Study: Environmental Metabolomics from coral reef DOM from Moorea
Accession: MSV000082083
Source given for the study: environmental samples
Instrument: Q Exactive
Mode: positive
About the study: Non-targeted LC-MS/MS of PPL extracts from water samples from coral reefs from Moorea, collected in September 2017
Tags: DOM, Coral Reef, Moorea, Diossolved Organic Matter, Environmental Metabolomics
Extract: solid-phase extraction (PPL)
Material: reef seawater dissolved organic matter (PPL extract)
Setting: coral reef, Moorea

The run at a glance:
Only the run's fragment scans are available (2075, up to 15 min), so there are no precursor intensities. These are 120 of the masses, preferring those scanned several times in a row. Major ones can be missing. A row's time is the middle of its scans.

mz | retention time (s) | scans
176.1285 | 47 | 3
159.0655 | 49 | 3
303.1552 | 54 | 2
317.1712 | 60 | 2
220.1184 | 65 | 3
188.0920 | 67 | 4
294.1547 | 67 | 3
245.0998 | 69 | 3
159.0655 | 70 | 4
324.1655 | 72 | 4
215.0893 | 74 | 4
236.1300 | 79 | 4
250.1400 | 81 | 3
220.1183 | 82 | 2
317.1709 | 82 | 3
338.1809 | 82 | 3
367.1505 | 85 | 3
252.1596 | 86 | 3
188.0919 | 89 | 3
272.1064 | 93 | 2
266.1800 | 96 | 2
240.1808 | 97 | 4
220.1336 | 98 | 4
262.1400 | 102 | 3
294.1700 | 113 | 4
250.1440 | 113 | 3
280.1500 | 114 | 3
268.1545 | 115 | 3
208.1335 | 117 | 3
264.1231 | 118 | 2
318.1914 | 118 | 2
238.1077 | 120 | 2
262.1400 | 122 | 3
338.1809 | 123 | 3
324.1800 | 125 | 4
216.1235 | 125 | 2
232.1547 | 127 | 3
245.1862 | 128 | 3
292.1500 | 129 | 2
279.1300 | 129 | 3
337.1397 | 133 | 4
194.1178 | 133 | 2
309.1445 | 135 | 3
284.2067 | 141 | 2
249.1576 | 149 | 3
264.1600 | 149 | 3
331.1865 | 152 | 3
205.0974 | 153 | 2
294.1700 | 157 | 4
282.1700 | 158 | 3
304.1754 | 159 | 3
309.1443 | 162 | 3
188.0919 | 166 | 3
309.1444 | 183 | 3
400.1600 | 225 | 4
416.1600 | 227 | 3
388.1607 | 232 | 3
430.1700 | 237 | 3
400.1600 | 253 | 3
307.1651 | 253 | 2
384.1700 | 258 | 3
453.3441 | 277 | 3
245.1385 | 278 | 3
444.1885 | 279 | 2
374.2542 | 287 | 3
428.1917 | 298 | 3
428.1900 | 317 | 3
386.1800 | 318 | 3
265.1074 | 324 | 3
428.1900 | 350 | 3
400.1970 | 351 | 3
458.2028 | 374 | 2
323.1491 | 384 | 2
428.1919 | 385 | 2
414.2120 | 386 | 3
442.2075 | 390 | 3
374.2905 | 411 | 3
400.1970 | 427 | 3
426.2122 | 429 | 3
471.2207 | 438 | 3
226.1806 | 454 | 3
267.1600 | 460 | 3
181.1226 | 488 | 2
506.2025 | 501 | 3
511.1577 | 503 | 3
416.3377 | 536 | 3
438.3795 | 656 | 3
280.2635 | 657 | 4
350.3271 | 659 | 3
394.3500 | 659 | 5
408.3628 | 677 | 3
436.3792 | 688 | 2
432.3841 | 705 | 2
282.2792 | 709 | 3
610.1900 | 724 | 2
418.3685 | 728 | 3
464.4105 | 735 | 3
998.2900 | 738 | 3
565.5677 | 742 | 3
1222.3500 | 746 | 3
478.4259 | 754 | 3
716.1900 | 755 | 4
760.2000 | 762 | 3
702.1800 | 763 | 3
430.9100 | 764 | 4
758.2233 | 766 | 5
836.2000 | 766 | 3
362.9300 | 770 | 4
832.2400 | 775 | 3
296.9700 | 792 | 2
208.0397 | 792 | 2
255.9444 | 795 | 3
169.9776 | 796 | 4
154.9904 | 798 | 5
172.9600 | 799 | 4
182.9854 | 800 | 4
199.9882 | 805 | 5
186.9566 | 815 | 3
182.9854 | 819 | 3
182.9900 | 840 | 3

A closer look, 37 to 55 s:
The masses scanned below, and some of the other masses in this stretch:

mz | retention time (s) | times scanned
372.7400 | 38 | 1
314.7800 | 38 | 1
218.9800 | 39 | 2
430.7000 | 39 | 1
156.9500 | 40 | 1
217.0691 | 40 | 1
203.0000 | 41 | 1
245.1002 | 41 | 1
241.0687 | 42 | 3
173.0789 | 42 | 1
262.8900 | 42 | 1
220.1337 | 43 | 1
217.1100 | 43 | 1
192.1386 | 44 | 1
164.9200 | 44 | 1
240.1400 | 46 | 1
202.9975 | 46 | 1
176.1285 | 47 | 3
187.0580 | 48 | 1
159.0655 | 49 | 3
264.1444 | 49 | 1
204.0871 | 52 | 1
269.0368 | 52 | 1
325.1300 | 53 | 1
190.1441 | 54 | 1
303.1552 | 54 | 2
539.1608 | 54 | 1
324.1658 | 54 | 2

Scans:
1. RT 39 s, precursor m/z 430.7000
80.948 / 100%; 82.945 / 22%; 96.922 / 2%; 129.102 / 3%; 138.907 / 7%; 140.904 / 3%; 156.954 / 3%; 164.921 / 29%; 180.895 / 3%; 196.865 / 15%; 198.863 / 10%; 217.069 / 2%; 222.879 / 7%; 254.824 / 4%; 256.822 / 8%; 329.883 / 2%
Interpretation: Reads as inorganic or metal-containing ion. Confidence 0.80.

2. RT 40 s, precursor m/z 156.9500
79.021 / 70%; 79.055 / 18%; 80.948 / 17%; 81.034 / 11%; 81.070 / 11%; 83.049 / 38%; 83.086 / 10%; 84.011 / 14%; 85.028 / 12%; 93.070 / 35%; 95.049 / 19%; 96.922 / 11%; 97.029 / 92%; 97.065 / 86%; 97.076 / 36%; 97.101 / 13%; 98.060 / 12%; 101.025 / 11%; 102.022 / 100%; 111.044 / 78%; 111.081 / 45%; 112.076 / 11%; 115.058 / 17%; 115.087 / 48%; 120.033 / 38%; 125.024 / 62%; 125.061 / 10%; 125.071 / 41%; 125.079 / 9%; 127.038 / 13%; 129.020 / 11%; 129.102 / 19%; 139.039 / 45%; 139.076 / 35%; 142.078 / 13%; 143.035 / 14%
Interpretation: No confident match or formula.

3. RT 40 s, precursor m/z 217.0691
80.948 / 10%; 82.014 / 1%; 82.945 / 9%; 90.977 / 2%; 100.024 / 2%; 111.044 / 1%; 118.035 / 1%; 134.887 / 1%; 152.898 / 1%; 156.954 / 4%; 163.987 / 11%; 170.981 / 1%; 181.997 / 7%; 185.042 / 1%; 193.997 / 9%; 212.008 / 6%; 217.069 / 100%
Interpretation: Reads as inorganic or metal-containing ion. A better scan would help confirm this. Confidence 0.78.

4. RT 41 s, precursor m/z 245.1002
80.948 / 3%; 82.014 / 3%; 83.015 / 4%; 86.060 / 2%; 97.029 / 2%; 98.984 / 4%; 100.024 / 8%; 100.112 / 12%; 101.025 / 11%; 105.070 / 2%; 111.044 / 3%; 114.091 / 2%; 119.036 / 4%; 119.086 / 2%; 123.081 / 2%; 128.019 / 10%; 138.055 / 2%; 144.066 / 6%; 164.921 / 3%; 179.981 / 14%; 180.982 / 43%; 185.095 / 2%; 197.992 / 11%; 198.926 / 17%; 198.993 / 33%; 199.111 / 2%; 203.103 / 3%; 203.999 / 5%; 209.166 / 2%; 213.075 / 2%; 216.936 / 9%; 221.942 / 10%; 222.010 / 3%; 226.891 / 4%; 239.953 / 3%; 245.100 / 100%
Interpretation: Fragments with one fitting formula: 119.036 C5H3N4+, 111.044 C6H7O2+.

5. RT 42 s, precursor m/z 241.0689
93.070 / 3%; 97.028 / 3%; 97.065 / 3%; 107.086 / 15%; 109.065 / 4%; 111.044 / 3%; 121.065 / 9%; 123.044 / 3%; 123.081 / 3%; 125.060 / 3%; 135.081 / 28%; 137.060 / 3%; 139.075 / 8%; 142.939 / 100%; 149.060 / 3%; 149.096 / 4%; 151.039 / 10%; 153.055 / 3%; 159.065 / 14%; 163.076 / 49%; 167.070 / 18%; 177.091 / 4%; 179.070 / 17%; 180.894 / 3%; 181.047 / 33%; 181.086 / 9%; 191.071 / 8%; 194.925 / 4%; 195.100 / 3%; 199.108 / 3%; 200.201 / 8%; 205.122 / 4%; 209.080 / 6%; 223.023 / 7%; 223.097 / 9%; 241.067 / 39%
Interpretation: Composition C9H14NaO6+; not identified further.

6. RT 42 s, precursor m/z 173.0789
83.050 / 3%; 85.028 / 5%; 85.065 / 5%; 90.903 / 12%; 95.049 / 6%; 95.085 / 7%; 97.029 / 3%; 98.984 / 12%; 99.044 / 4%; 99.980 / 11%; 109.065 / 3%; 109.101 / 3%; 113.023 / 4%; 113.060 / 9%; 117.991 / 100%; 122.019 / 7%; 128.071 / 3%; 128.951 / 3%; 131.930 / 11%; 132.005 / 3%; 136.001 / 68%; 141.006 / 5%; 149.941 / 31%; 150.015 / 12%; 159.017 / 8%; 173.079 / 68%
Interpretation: Tentative composition C6H14NaO4+. This ion alone may not settle the call. Some main peaks are unassigned, so the spectrum may be mixed.

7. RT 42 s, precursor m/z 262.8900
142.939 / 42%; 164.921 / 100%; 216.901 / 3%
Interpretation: Reads as inorganic or metal-containing ion. Confidence 0.80.

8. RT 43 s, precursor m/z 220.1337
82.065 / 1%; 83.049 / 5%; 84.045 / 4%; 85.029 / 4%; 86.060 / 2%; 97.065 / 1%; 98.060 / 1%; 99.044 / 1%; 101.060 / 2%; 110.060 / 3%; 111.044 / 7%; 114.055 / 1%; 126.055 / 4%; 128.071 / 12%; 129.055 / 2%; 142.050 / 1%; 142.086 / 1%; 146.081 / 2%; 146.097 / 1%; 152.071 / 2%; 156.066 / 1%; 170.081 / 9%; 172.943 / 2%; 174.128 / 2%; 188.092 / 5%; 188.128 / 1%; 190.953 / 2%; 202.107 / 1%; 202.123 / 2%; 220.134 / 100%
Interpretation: Likely formula C13H17NO2 ([M+H]+, ion C13H18NO2+). Confidence 0.78.
Annotated peaks: 82.065: C5H8N+; 83.049: C5H7O+; 84.045: C4H6NO+; 85.029: C4H5O2+; 86.060: C4H8NO+; 97.065: C6H9O+; 98.060: C5H8NO+; 99.044: C5H7O2+; 101.060: C5H9O2+; 110.060: C6H8NO+; 111.044: C6H7O2+; 114.055: C5H8NO2+; 126.055: C6H8NO2+; 128.071: C6H10NO2+; 142.086: C7H12NO2+; 146.097: C10H12N+; 152.071: C8H10NO2+; 174.128: C12H16N+; 202.123: C13H16NO+; 220.134: C13H18NO2+ (precursor)

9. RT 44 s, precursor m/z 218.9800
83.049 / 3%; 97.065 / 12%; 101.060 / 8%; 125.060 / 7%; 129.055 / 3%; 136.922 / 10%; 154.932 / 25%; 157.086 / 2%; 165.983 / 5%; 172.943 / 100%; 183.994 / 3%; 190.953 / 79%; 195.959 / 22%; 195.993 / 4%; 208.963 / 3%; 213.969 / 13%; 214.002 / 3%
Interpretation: Reads as inorganic or metal-containing ion. Confidence 0.80.

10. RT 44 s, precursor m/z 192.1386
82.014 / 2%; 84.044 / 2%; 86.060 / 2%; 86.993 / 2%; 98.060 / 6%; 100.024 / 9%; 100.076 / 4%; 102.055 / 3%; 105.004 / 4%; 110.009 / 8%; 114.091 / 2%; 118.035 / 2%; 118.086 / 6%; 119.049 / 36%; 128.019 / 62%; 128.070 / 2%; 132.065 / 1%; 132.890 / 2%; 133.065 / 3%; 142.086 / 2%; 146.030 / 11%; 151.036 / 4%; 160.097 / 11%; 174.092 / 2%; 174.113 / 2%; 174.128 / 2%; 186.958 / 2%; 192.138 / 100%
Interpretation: Composition C12H18NO+; not identified further. A better scan would help confirm this.

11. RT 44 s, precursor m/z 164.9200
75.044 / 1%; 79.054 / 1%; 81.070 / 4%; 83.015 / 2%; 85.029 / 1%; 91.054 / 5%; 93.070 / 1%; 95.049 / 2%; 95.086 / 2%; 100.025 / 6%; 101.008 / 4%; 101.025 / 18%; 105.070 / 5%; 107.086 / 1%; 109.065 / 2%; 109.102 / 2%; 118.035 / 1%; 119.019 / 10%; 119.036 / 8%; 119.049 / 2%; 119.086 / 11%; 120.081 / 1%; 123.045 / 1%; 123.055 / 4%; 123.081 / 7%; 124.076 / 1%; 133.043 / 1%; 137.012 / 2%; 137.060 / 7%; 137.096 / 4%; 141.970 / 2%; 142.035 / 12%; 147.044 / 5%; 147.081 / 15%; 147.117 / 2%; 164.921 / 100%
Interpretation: Not annotated.

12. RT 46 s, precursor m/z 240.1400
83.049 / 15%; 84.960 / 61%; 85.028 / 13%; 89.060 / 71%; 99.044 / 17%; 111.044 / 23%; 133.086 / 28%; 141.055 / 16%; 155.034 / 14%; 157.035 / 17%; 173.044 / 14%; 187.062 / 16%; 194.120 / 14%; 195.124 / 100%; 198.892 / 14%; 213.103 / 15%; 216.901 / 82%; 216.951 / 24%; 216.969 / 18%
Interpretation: Fragments with one fitting formula: 133.086 C6H13O3+, 83.049 C5H7O+. Possible markers: 133.086 (polyethylene glycol unit).

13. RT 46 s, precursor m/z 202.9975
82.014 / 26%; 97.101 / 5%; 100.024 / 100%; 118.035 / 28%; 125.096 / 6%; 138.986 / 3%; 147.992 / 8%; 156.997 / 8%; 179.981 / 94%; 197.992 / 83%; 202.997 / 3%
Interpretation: Unknown.

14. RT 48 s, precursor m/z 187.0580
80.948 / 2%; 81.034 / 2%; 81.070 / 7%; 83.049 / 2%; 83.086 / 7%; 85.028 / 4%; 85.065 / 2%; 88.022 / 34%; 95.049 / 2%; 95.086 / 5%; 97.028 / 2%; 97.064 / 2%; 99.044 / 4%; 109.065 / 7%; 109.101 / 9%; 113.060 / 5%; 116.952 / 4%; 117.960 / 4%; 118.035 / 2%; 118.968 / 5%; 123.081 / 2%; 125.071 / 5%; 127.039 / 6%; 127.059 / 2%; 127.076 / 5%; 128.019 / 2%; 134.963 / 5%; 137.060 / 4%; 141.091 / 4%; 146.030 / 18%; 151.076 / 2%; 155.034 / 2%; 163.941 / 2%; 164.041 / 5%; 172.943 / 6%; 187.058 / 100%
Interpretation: Tentative composition C6H12NaO5+.

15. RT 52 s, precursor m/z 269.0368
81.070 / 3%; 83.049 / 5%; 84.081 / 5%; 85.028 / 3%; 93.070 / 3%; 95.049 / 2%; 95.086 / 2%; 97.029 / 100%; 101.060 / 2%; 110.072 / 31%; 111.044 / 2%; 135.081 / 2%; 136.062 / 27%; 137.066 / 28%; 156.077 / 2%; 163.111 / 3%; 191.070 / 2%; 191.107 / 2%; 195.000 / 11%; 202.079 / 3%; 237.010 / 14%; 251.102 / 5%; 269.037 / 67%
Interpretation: Mass differences fit CH4O to 237.010.

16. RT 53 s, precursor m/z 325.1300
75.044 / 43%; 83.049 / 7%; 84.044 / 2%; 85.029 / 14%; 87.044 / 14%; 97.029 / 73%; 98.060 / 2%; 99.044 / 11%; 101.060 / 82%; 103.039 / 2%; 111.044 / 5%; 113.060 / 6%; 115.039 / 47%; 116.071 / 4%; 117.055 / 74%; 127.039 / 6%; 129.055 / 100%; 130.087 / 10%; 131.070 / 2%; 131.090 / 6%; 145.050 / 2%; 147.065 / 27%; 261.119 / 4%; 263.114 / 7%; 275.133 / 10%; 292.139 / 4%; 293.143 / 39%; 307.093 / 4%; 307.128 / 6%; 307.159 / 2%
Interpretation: Tentative formulas, best first: C17H17N4O3+, score 0.48. Fragments with one fitting formula: 147.065 C6H11O4+, 130.087 C6H12NO2+, 129.055 C6H9O3+, 127.039 C6H7O3+, 117.055 C5H9O3+, 115.039 C5H7O3+, 113.060 C6H9O2+, 101.060 C5H9O2+, 99.044 C5H7O2+, 97.029 C5H5O2+, 87.044 C4H7O2+, 85.029 C4H5O2+, 83.049 C5H7O+, 75.044 C3H7O2+.

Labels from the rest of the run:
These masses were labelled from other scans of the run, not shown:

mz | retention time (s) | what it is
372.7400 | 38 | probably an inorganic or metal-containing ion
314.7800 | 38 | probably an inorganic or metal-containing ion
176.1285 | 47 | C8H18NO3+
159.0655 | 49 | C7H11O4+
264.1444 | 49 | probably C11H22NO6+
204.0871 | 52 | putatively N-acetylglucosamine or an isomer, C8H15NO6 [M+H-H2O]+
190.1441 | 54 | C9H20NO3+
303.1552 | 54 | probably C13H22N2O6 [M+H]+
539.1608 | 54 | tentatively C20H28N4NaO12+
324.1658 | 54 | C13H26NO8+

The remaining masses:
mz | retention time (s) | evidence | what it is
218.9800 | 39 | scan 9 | probably an inorganic or metal-containing ion
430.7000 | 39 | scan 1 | probably an inorganic or metal-containing ion
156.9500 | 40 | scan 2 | not assigned
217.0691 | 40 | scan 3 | probably an inorganic or metal-containing ion
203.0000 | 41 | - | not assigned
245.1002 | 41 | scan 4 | not assigned
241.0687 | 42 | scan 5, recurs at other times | probably C9H14NaO6+ (perhaps background, or a peak's tail)
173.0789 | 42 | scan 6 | tentatively C6H14NaO4+ (the spectrum may be mixed)
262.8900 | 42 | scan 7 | probably an inorganic or metal-containing ion
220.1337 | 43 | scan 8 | probably C13H17NO2 [M+H]+
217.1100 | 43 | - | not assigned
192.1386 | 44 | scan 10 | probably C12H18NO+
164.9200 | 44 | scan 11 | not assigned
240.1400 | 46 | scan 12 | not assigned
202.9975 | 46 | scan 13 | not assigned
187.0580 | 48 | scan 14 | tentatively C6H12NaO5+
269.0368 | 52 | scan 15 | not assigned
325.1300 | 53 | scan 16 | not assigned